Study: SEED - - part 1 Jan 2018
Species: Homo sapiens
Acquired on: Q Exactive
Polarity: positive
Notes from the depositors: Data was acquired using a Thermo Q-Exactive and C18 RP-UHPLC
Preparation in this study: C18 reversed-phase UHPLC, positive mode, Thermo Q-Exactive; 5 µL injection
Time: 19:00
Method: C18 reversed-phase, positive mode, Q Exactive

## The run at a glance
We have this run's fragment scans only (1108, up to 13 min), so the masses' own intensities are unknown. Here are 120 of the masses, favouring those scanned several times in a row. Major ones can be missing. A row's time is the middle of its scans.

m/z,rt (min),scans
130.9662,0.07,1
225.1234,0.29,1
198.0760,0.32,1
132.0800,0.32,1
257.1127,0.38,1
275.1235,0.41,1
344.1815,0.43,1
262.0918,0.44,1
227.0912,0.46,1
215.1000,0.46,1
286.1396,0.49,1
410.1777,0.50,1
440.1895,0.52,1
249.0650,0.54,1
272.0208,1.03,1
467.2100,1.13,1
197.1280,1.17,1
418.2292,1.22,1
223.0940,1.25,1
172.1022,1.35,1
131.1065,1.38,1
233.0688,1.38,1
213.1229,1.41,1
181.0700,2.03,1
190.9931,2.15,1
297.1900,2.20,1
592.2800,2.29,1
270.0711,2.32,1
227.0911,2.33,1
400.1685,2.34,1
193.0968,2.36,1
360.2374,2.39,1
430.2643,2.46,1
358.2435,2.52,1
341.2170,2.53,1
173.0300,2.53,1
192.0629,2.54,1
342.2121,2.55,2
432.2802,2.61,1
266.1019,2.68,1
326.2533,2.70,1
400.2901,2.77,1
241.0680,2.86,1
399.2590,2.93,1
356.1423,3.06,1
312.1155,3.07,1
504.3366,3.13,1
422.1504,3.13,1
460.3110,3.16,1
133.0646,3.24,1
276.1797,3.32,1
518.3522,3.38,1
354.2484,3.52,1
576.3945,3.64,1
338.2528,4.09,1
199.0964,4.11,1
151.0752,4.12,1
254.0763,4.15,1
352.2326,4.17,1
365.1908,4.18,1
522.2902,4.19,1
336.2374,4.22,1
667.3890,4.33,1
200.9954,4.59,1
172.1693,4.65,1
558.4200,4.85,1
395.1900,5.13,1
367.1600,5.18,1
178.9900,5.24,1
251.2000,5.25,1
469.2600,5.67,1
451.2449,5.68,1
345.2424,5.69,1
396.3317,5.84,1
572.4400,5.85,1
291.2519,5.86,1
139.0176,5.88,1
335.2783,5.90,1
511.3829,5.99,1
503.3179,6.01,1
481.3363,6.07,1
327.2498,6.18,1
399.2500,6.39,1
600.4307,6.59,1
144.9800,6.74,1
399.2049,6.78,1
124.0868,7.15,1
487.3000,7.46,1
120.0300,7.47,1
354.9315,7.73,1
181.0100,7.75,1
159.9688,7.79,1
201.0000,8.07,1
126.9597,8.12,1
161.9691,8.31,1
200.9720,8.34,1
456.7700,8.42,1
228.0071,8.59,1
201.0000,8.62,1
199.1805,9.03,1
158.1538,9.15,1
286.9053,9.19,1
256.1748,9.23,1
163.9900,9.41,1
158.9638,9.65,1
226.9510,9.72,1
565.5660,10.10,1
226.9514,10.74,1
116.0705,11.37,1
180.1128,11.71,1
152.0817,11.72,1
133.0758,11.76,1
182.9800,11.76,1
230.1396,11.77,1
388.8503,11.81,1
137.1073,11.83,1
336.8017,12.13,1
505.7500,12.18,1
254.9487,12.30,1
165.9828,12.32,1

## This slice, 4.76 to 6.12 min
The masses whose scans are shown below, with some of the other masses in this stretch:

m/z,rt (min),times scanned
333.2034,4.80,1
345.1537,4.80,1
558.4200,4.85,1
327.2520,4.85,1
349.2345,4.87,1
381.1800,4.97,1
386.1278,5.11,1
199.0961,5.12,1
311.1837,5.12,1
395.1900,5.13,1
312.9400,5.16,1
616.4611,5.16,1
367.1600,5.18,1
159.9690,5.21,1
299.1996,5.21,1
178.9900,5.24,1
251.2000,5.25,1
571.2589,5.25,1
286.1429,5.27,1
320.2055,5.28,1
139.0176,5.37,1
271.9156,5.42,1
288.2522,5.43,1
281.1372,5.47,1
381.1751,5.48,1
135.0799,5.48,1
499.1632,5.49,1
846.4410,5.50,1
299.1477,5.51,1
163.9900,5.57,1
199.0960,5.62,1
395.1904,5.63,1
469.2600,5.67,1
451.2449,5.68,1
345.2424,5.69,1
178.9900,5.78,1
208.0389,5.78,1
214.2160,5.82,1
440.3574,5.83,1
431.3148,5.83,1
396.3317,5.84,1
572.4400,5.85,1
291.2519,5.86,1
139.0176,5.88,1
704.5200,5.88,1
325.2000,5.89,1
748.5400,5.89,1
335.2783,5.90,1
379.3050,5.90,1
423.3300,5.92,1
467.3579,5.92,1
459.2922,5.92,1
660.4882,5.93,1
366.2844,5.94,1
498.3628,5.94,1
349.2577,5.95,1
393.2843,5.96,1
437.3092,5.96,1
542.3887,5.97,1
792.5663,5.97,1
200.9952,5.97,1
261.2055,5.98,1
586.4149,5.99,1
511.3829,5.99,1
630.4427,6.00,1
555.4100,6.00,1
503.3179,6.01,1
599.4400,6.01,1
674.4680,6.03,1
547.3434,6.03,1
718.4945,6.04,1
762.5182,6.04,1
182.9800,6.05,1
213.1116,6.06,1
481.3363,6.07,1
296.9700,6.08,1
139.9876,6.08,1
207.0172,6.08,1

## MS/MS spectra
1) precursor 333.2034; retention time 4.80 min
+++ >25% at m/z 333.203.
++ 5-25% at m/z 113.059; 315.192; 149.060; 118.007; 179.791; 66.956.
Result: Best ion formula, uncertain: C18H30NaO4+. (p = 0.73).
Fragment ions: 113.059 C6H9O2+; 149.060 C9H9O2+; 315.192 C18H28NaO3+ loss of H2O; 333.203 C18H30NaO4+ (precursor)

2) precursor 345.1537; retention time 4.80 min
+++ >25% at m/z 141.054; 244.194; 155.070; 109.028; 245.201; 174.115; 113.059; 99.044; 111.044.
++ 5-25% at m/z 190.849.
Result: The ion is C16H25O8+. This scan alone may not settle the call. (p = 0.91).
Fragment ions: 99.044 C5H7O2+; 109.028 C6H5O2+; 111.044 C6H7O2+; 113.059 C6H9O2+; 141.054 C7H9O3+; 155.070 C8H11O3+

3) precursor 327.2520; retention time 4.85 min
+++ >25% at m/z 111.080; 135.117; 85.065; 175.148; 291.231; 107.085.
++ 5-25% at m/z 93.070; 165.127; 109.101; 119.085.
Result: C19H35O4+; most likely C19H34O4 as [M+H]+. No structure assigned. (p = 0.75).
Fragment ions: 85.065 C5H9O+; 93.070 C7H9+; 107.085 C8H11+; 109.101 C8H13+; 111.080 C7H11O+; 119.085 C9H11+; 135.117 C10H15+; 165.127 C11H17O+; 175.148 C13H19+; 291.231 C19H31O2+ loss of 2 H2O

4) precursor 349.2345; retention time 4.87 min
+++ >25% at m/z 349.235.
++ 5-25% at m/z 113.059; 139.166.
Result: Appears at about the same time as scan 3, and together they fit one molecule, C19H34O4, as [M+H]+ there and [M+Na]+ here. So this ion is probably C19H34NaO4+.
Fragment ions: 113.059 C6H9O2+; 349.235 C19H34NaO4+ (precursor)

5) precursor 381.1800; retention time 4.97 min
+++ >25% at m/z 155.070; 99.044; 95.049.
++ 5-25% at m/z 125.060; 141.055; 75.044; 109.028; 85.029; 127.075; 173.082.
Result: Low-mass fragments fit 155.070 C8H11O3+, 141.055 C7H9O3+, 125.060 C7H9O2+, 109.028 C6H5O2+, 95.049 C6H7O+, 85.029 C4H5O2+, 75.044 C3H7O2+. Formula: undetermined. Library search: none.

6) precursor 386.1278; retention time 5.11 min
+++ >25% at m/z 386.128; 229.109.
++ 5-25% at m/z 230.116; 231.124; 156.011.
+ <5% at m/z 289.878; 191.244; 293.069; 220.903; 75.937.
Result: C18H20N5O3S+; most likely C18H19N5O3S as [M+H]+. No structure assigned. (p = 0.96). Likely class: Benzene and substituted derivatives.
Fragment ions: 156.011 C6H6NO2S+; 229.109 C12H13N4O+; 230.116 C12H14N4O+•; 231.124 C12H15N4O+; 293.069 C12H13N4O3S+ loss of C6H7N; 386.128 C18H20N5O3S+ (precursor)
Ranked candidates for C18H19N5O3S [M+H]+: Nc1ccc(S(=O)(=O)Nc2nc3ccccc3nc2N2CCOCC2)cc1, p=11%; other, p=89%

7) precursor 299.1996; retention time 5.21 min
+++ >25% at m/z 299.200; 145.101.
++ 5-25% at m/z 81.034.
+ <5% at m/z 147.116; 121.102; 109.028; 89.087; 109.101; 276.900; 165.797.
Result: Best ion formula, uncertain: C20H27O2+. (p = 0.81).
Fragment ions: 81.034 C5H5O+; 109.028 C6H5O2+; 109.101 C8H13+; 121.102 C9H13+; 145.101 C11H13+; 147.116 C11H15+; 299.200 C20H27O2+ (precursor)
Ranked candidates: CC(C)(O)c1ccc2c(c1)CCC1C(C)(C(=O)O)CCCC21C as [M+H-H2O]+, p=26%; C=CCc1ccc2c(c1)CCC1C(C)(C(=O)O)CCCC21C as [M+H]+, p=4%; C=C(C)c1ccc2c(c1)CCC1C(C)(C(=O)O)CCCC21C as [M+H]+, p=4%; other, p=66%

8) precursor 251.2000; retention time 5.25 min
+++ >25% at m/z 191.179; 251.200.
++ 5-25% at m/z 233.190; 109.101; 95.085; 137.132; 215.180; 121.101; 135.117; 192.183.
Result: Putatively Sclareolide (C16H26O2, [M+H]+): CC1(C)CCCC2(C)C1CCC1(C)OC(=O)CC12. Belongs to Naphthofurans.
Fragment ions: 95.085 C7H11+; 109.101 C8H13+; 121.101 C9H13+; 135.117 C10H15+; 137.132 C10H17+; 191.179 C14H23+ loss of C2H4O2; 215.180 C16H23+ loss of 2 H2O; 233.190 C16H25O+ loss of H2O; 251.200 C16H27O2+ (precursor)

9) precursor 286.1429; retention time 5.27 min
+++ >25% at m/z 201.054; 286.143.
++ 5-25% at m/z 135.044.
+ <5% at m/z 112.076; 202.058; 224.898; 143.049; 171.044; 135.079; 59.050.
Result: [M+H]+, C17H19NO3, O=C(C=CC=Cc1ccc2c(c1)OCO2)N1CCCCC1, Piperine [level 2]. (Alkaloids and derivatives).
Fragment ions: 112.076 C6H10NO+; 135.044 C8H7O2+; 143.049 C10H7O+; 171.044 C11H7O2+; 201.054 C12H9O3+ loss of C5H11N; 286.143 C17H20NO3+ (precursor)

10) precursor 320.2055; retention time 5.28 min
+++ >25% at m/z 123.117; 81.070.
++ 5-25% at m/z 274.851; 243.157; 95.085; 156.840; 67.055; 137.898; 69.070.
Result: C15H30NO6+; most likely C15H26O6 as [M+NH4]+. No structure assigned. (p = 0.96).
Fragment ions: 67.055 C5H7+; 69.070 C5H9+; 81.070 C6H9+; 95.085 C7H11+; 123.117 C9H15+
Ranked candidates for C15H26O6 [M+NH4]+: 2,2-bis(acetyloxymethyl)heptyl acetate, CCCCCC(COC(C)=O)(COC(C)=O)COC(C)=O, p=32%; (6,7-diacetyloxy-5-ethylheptyl) acetate, CCC(CCCCOC(C)=O)C(COC(C)=O)OC(C)=O, p=4%; CCCCCCC(OC(C)=O)C(COC(C)=O)OC(C)=O (in silico), p=4%; other, p=60%

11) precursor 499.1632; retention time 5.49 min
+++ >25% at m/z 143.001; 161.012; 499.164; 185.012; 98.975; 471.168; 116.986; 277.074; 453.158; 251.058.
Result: Precursor loses CO to 471.168, CH2O2 to 453.158. Candidate ion formulas, none certain: C23H33O8P2+, score 0.41; C24H27N4O6S+, score 0.19. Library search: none.

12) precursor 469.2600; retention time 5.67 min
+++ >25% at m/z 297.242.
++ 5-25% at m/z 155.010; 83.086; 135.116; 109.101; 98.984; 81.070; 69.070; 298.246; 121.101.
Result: Low-mass fragments fit 135.116 C10H15+, 121.101 C9H13+, 109.101 C8H13+, 83.086 C6H11+, 81.070 C6H9+, 69.070 C5H9+. Formula: undetermined. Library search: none.

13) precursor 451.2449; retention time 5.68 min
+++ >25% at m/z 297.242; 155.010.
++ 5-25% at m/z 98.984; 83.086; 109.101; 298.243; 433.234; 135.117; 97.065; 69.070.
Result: A weak lead: LPG 15:1, C21H41O9P, [M+H-H2O]+. (p = 0.66).
Fragment ions: 69.070 C5H9+; 83.086 C6H11+; 97.065 C6H9O+; 98.984 H4O4P+; 109.101 C8H13+; 135.117 C10H15+; 155.010 C3H8O5P+; 297.242 C18H33O3+; 433.234 C21H38O7P+ loss of H2O

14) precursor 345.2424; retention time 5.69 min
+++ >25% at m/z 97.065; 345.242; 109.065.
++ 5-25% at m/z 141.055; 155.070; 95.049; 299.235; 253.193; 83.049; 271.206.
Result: The ion is C22H33O3+. (p = 1.00). Likely class: Steroids and steroid derivatives.
Fragment ions: 83.049 C5H7O+; 95.049 C6H7O+; 97.065 C6H9O+; 109.065 C7H9O+; 141.055 C7H9O3+; 155.070 C8H11O3+; 253.193 C19H25+ loss of C3H8O3; 271.206 C19H27O+ loss of C3H6O2; 299.235 C21H31O+ loss of CH2O2; 345.242 C22H33O3+ (precursor)

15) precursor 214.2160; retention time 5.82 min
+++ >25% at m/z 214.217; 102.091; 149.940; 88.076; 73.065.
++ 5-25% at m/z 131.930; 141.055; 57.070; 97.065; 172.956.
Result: C13H28NO+; most likely C13H27NO as [M+H]+. No structure assigned. (p = 0.79).
Fragment ions: 57.070 C4H9+; 73.065 C4H9O+; 88.076 C4H10NO+; 97.065 C6H9O+; 102.091 C5H12NO+; 214.217 C13H28NO+ (precursor)
Ranked candidates for C13H27NO [M+H]+: Tridecanamide, CCCCCCCCCCCCC(N)=O, p=17%; N-methyldodecanamide, CCCCCCCCCCCC(=O)NC, p=4%; N-(7-methyloctyl)butanamide, CCCC(=O)NCCCCCCC(C)C, p=3%; other, p=76%

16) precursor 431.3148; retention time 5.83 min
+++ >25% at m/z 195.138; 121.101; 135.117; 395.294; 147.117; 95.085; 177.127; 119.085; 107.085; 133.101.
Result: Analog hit: Obeticholic acid | CCC1C(O)C2C3CCC(C(C)CCC(=O)O)C3(C)CCC2C2(C)CCC(O)CC12 | [M+H-2H2O]+ | delta +46.0055 | +CH2O2. Ion formula C27H43O4+. Treat the relationship as a lead only.
Fragment ions: 95.085 C7H11+; 107.085 C8H11+; 119.085 C9H11+; 121.101 C9H13+; 133.101 C10H13+; 135.117 C10H15+; 147.117 C11H15+; 177.127 C12H17O+; 195.138 C12H19O2+

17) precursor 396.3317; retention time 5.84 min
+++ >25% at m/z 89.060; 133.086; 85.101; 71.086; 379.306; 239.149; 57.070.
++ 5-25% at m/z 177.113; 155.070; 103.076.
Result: Tentatively 2-[2-[2-[2-(2-decoxyethoxy)ethoxy]ethoxy]ethoxy]ethanol, CCCCCCCCCCOCCOCCOCCOCCOCCO or a related isomer (C20H42O6, [M+NH4]+). (p = 0.51). Likely class: Organooxygen compounds.
Fragment ions: 57.070 C4H9+; 71.086 C5H11+; 85.101 C6H13+; 89.060 C4H9O2+; 103.076 C5H11O2+; 133.086 C6H13O3+; 155.070 C8H11O3+; 177.113 C8H17O4+; 239.149 C10H23O6+; 379.306 C20H43O6+ loss of NH3

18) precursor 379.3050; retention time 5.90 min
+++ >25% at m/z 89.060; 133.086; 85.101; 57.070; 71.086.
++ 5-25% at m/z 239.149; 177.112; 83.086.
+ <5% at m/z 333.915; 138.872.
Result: Elutes with scan 17, and together they fit one molecule, C20H42O6, as [M+NH4]+ there and [M+H]+ here. The ion is then C20H43O6+.
Fragment ions: 57.070 C4H9+; 71.086 C5H11+; 83.086 C6H11+; 85.101 C6H13+; 89.060 C4H9O2+; 133.086 C6H13O3+; 177.112 C8H17O4+; 239.149 C10H23O6+

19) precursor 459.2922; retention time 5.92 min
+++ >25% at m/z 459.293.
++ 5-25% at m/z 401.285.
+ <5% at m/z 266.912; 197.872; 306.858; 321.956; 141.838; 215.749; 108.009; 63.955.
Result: Best ion formula, uncertain: C22H44NaO8+.

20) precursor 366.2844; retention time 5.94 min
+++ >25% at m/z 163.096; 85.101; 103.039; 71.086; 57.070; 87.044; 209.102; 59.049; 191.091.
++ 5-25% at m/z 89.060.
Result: C18H40NO6+; most likely C18H36O6 as [M+NH4]+. No structure assigned. (p = 0.99). Likely class: Carboxylic acids and derivatives.
Fragment ions: 57.070 C4H9+; 59.049 C3H7O+; 71.086 C5H11+; 85.101 C6H13+; 87.044 C4H7O2+; 89.060 C4H9O2+; 103.039 C4H7O3+; 163.096 C7H15O4+; 191.091 C8H15O5+; 209.102 C8H17O6+
Ranked candidates for C18H36O6 [M+NH4]+: 2-[2-[2-(2-decoxyethoxy)ethoxy]ethoxy]acetic acid, CCCCCCCCCCOCCOCCOCCOCC(=O)O, p=44%; other, p=56%

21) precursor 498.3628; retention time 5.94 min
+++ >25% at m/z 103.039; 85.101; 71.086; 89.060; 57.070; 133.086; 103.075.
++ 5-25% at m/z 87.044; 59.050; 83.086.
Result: [M+NH4]+ of C24H48O9; probably CCCCCCCCCCOCCOCCOCCOCCOCCOCCOCC(=O)O or a near isomer. (p = 0.71). Likely class: Carboxylic acids and derivatives.
Fragment ions: 57.070 C4H9+; 59.050 C3H7O+; 71.086 C5H11+; 83.086 C6H11+; 85.101 C6H13+; 87.044 C4H7O2+; 89.060 C4H9O2+; 103.039 C4H7O3+; 103.075 C5H11O2+; 133.086 C6H13O3+

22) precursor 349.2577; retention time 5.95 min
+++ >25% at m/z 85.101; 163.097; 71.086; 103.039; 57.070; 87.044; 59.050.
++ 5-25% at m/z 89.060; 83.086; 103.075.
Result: Comes out with scan 20, and the two masses fit one molecule, C18H36O6, as [M+NH4]+ there and [M+H]+ here. From this scan alone: Reads as magnesium adduct ion (MgC18H35N3O2+). (p = 0.54)

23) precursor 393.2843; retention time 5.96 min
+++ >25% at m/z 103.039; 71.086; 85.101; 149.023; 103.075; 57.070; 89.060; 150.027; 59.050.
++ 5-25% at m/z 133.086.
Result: Tentatively 2-[2-[2-[2-(2-decoxyethoxy)ethoxy]ethoxy]ethoxy]acetic acid, CCCCCCCCCCOCCOCCOCCOCCOCC(=O)O or a related isomer (C20H40O7, [M+H]+). (p = 0.65).
Fragment ions: 57.070 C4H9+; 59.050 C3H7O+; 71.086 C5H11+; 85.101 C6H13+; 89.060 C4H9O2+; 103.039 C4H7O3+; 103.075 C5H11O2+; 133.086 C6H13O3+

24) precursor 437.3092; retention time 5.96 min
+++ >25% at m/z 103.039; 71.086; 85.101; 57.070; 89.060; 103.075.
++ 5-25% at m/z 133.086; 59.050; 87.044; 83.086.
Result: C22H45O8+; most likely C22H44O8 as [M+H]+. No structure assigned. (p = 0.96).
Fragment ions: 57.070 C4H9+; 59.050 C3H7O+; 71.086 C5H11+; 83.086 C6H11+; 85.101 C6H13+; 87.044 C4H7O2+; 89.060 C4H9O2+; 103.039 C4H7O3+; 103.075 C5H11O2+; 133.086 C6H13O3+
Ranked candidates for C22H44O8 [M+H]+: CCCCCCCCCCOCCOCCOCCOCCOCCOCC(=O)O, p=23%; other, p=77%

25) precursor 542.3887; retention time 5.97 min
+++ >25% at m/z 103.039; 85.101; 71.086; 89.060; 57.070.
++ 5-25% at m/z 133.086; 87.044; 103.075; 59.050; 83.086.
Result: Tentatively CCCCCCCCCCOCCOCCOCCOCCOCCOCCOCCOCC(=O)O or a related isomer (C26H52O10, [M+NH4]+). (p = 0.69). Likely class: Carboxylic acids and derivatives.
Fragment ions: 57.070 C4H9+; 59.050 C3H7O+; 71.086 C5H11+; 83.086 C6H11+; 85.101 C6H13+; 87.044 C4H7O2+; 89.060 C4H9O2+; 103.039 C4H7O3+; 103.075 C5H11O2+; 133.086 C6H13O3+

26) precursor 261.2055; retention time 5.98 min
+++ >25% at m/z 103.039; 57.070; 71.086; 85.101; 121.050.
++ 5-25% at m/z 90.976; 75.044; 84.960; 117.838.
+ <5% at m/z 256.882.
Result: Best ion formula, uncertain: C14H29O4+. (p = 0.66).
Fragment ions: 57.070 C4H9+; 71.086 C5H11+; 75.044 C3H7O2+; 85.101 C6H13+; 103.039 C4H7O3+; 121.050 C4H9O4+

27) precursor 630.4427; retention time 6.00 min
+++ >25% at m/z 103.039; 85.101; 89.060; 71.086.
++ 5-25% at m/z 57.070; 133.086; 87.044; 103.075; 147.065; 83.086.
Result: Tentatively CCCCCCCCCCOCCOCCOCCOCCOCCOCCOCCOCCOCCOCC(=O)O or a related isomer (C30H60O12, [M+NH4]+). (p = 0.70). Likely class: Carboxylic acids and derivatives.
Fragment ions: 57.070 C4H9+; 71.086 C5H11+; 83.086 C6H11+; 85.101 C6H13+; 87.044 C4H7O2+; 89.060 C4H9O2+; 103.039 C4H7O3+; 103.075 C5H11O2+; 133.086 C6H13O3+; 147.065 C6H11O4+

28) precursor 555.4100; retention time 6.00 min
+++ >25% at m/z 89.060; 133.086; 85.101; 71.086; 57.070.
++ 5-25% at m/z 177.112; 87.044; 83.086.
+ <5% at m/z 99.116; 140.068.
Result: Tentatively CCCCCCCCCCOCCOCCOCCOCCOCCOCCOCCOCCOCCO or a related isomer (C28H58O10, [M+H]+). (p = 0.53). Likely class: Organooxygen compounds.
Fragment ions: 57.070 C4H9+; 71.086 C5H11+; 83.086 C6H11+; 85.101 C6H13+; 87.044 C4H7O2+; 89.060 C4H9O2+; 99.116 C7H15+; 133.086 C6H13O3+; 177.112 C8H17O4+

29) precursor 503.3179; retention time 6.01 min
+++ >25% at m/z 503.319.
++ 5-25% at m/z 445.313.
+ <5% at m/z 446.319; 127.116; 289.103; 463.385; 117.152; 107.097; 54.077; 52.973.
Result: Comes out with scan 21, and the two masses fit one molecule, C24H48O9, as [M+NH4]+ there and [M+Na]+ here. Tentatively CCCCCCCCCCOCCOCCOCCOCCOCCOCCOCC(=O)O or a related isomer (C24H48O9, [M+Na]+). Another ion of the same compound would help confirm this. (p = 0.61)

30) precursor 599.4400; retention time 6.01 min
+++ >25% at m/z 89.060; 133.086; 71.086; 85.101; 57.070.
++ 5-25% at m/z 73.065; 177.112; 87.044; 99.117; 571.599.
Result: Low-mass fragments fit 133.086 C6H13O3+, 99.117 C7H15+, 89.060 C4H9O2+, 87.044 C4H7O2+, 85.101 C6H13+, 73.065 C4H9O+, 71.086 C5H11+, 57.070 C4H9+. Commonly read as 133.086 (polyethylene glycol unit), 89.060 (polyethylene glycol unit), though other structures fit. Formula: undetermined. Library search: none.

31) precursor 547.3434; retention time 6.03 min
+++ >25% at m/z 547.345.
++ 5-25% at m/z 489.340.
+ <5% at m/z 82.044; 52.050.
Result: Comes out with scan 25, and the two masses fit one molecule, C26H52O10, as [M+NH4]+ there and [M+Na]+ here. That would make the ion C26H52NaO10+.

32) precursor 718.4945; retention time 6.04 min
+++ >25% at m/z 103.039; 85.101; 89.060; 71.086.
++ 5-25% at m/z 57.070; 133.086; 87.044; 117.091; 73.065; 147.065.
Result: [M+NH4]+ of C34H68O14; probably CCCCCCCCCCOCCOCCOCCOCCOCCOCCOCCOCCOCCOCCOCCOCC(=O)O or a near isomer. (p = 0.71). Likely class: Carboxylic acids and derivatives.
Fragment ions: 57.070 C4H9+; 71.086 C5H11+; 73.065 C4H9O+; 85.101 C6H13+; 87.044 C4H7O2+; 89.060 C4H9O2+; 103.039 C4H7O3+; 117.091 C6H13O2+; 133.086 C6H13O3+; 147.065 C6H11O4+

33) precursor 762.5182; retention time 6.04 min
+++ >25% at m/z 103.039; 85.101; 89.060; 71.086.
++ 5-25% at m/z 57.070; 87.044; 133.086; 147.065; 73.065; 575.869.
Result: Tentatively CCCCCCCCCCOCCOCCOCCOCCOCCOCCOCCOCCOCCOCCOCCOCCOCC(=O)O or a related isomer (C36H72O15, [M+NH4]+). (p = 0.62). Likely class: Carboxylic acids and derivatives.
Fragment ions: 57.070 C4H9+; 71.086 C5H11+; 73.065 C4H9O+; 85.101 C6H13+; 87.044 C4H7O2+; 89.060 C4H9O2+; 103.039 C4H7O3+; 133.086 C6H13O3+; 147.065 C6H11O4+

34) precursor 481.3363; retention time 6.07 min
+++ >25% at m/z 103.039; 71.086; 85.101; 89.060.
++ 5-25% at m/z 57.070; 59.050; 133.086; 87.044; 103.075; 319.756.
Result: C24H49O9+; most likely C24H48O9 as [M+H]+. No structure assigned. (p = 0.86). Likely class: Carboxylic acids and derivatives.
Fragment ions: 57.070 C4H9+; 59.050 C3H7O+; 71.086 C5H11+; 85.101 C6H13+; 87.044 C4H7O2+; 89.060 C4H9O2+; 103.039 C4H7O3+; 103.075 C5H11O2+; 133.086 C6H13O3+
Ranked candidates for C24H48O9 [M+H]+: CCCCCCCCCCOCCOCCOCCOCCOCCOCCOCC(=O)O, p=16%; other, p=84%

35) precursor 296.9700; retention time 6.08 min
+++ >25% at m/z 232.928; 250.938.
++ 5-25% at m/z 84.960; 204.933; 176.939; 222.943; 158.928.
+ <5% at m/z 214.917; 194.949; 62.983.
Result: Likely inorganic or metal-containing ion. (p = 0.80)

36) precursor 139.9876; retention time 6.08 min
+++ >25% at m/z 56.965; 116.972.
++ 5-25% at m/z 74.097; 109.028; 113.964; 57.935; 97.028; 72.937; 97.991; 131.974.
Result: Likely inorganic or metal-containing ion. This scan alone may not settle the call. (p = 0.78)

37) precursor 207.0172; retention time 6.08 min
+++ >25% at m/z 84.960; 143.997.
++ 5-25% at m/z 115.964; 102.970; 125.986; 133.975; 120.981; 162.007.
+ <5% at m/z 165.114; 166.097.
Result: Likely inorganic or metal-containing ion. (p = 0.80)

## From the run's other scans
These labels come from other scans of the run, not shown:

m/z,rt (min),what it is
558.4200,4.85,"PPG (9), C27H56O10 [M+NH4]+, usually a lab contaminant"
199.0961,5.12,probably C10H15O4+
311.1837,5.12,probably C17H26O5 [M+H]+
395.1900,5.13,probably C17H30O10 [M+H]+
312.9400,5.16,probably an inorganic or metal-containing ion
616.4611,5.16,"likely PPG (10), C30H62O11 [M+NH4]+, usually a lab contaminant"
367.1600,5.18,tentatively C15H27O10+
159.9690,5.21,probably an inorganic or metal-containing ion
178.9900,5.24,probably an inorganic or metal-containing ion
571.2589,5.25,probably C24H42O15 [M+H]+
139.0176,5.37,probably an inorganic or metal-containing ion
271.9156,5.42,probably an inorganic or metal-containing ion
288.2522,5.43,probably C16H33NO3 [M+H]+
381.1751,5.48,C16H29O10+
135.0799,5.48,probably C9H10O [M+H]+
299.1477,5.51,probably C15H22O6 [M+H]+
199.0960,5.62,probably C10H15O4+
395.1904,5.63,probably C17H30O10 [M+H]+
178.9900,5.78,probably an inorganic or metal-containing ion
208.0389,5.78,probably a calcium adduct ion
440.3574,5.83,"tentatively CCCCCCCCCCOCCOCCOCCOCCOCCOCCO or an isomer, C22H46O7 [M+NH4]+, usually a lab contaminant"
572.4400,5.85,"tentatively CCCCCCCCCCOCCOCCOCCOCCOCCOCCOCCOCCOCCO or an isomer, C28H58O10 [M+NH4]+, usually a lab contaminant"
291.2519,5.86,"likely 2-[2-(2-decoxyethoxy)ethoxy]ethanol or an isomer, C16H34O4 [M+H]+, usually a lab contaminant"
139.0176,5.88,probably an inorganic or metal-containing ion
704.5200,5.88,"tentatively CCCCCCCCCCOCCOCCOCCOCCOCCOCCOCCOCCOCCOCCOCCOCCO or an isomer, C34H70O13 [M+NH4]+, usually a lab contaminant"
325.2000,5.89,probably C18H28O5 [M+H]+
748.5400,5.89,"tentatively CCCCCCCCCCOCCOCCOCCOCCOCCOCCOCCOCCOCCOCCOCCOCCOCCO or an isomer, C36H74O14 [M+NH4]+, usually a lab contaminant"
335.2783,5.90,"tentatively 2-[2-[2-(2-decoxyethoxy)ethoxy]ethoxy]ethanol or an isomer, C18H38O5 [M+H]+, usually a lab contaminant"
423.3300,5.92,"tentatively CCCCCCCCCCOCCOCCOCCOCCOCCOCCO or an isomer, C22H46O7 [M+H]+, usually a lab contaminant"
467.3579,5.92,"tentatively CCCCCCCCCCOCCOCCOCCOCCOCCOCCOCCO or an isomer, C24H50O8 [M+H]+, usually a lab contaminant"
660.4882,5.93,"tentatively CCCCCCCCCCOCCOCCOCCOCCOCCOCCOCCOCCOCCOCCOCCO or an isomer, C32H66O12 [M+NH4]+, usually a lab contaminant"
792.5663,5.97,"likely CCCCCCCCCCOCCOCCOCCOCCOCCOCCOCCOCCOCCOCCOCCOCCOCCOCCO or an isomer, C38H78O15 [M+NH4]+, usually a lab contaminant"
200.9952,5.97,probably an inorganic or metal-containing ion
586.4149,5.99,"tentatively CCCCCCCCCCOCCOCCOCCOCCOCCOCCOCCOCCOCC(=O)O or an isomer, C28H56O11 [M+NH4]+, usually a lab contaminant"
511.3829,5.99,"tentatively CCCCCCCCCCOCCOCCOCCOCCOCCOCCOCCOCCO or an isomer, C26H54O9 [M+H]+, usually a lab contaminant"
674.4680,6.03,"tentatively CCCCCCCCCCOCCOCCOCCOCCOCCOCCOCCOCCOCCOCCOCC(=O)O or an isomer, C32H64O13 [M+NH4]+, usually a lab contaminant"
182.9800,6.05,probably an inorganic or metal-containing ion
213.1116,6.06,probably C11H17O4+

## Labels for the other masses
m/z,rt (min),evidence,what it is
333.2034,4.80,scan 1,tentatively C18H30NaO4+
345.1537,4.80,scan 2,probably C16H25O8+
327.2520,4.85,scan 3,probably C19H34O4 [M+H]+
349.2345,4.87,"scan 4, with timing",probably [M+Na]+ of the molecule that gives 327.2520 (C19H34O4)
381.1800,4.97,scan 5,unknown
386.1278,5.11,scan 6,probably C18H19N5O3S [M+H]+
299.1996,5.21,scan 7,tentatively C20H27O2+
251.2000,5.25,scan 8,"putatively Sclareolide, C16H26O2 [M+H]+"
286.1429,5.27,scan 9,"putatively Piperine, C17H19NO3 [M+H]+"
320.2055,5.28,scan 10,probably C15H26O6 [M+NH4]+
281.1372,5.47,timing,probably [M+H-H2O]+ of the molecule that gives 299.1477 (C15H22O6)
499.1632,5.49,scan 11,unknown
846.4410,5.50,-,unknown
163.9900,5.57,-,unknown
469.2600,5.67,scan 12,unknown
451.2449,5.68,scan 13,"tentatively LPG 15:1, C21H41O9P [M+H-H2O]+"
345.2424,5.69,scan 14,C22H33O3+
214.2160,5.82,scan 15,probably C13H27NO [M+H]+
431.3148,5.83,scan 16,C27H43O4+
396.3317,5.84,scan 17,"tentatively 2-[2-[2-[2-(2-decoxyethoxy)ethoxy]ethoxy]ethoxy]ethanol or an isomer, C20H42O6 [M+NH4]+, usually a lab contaminant"
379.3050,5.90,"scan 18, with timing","probably [M+H]+ of the molecule that gives 396.3317 (C20H42O6), usually a lab contaminant"
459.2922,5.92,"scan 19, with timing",probably [M+Na]+ of the molecule that gives 437.3092 (C22H44O8)
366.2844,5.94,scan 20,probably C18H36O6 [M+NH4]+
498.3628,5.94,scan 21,"likely CCCCCCCCCCOCCOCCOCCOCCOCCOCCOCC(=O)O or an isomer, C24H48O9 [M+NH4]+, usually a lab contaminant"
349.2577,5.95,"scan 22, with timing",probably [M+H]+ of the molecule that gives 366.2844 (C18H36O6)
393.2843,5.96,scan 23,"tentatively 2-[2-[2-[2-(2-decoxyethoxy)ethoxy]ethoxy]ethoxy]acetic acid or an isomer, C20H40O7 [M+H]+, usually a lab contaminant"
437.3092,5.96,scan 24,probably C22H44O8 [M+H]+
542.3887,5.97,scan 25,"tentatively CCCCCCCCCCOCCOCCOCCOCCOCCOCCOCCOCC(=O)O or an isomer, C26H52O10 [M+NH4]+, usually a lab contaminant"
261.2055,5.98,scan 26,tentatively C14H29O4+
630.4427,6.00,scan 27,"tentatively CCCCCCCCCCOCCOCCOCCOCCOCCOCCOCCOCCOCCOCC(=O)O or an isomer, C30H60O12 [M+NH4]+, usually a lab contaminant"
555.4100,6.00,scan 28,"tentatively CCCCCCCCCCOCCOCCOCCOCCOCCOCCOCCOCCOCCO or an isomer, C28H58O10 [M+H]+, usually a lab contaminant"
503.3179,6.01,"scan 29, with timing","probably [M+Na]+ of the molecule that gives 498.3628 (likely CCCCCCCCCCOCCOCCOCCOCCOCCOCCOCC(=O)O or an isomer), usually a lab contaminant"
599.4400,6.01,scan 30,unknown
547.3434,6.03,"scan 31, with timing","probably [M+Na]+ of the molecule that gives 542.3887 (tentatively CCCCCCCCCCOCCOCCOCCOCCOCCOCCOCCOCC(=O)O or an isomer), usually a lab contaminant"
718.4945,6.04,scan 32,"likely CCCCCCCCCCOCCOCCOCCOCCOCCOCCOCCOCCOCCOCCOCCOCC(=O)O or an isomer, C34H68O14 [M+NH4]+, usually a lab contaminant"
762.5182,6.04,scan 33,"tentatively CCCCCCCCCCOCCOCCOCCOCCOCCOCCOCCOCCOCCOCCOCCOCCOCC(=O)O or an isomer, C36H72O15 [M+NH4]+, usually a lab contaminant"
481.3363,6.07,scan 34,probably C24H48O9 [M+H]+
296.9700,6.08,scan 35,probably an inorganic or metal-containing ion
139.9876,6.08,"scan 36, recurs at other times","probably an inorganic or metal-containing ion (perhaps background, or a peak's tail)"
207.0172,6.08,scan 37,probably an inorganic or metal-containing ion

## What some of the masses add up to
- At 4.85 min, 2 masses probably come from one molecule, C19H34O4: 327.2520 [M+H]+ and 349.2345 [M+Na]+.
- At 5.51 min, 2 masses probably come from one molecule, C15H22O6: 299.1477 [M+H]+ and 281.1372 [M+H-H2O]+.
- At 5.84 min, 2 masses probably come from one molecule, tentatively 2-[2-[2-[2-(2-decoxyethoxy)ethoxy]ethoxy]ethoxy]ethanol or an isomer (C20H42O6), usually a lab contaminant: 396.3317 [M+NH4]+ and 379.3050 [M+H]+.
- At 5.94 min, 2 masses probably come from one molecule, C18H36O6: 366.2844 [M+NH4]+ and 349.2577 [M+H]+.
- At 5.94 min, 2 masses probably come from one molecule, likely CCCCCCCCCCOCCOCCOCCOCCOCCOCCOCC(=O)O or an isomer (C24H48O9), usually a lab contaminant: 498.3628 [M+NH4]+ and 503.3179 [M+Na]+.
- At 5.96 min, 2 masses probably come from one molecule, C22H44O8: 437.3092 [M+H]+ and 459.2922 [M+Na]+.
- At 5.97 min, 2 masses probably come from one molecule, tentatively CCCCCCCCCCOCCOCCOCCOCCOCCOCCOCCOCC(=O)O or an isomer (C26H52O10), usually a lab contaminant: 542.3887 [M+NH4]+ and 547.3434 [M+Na]+.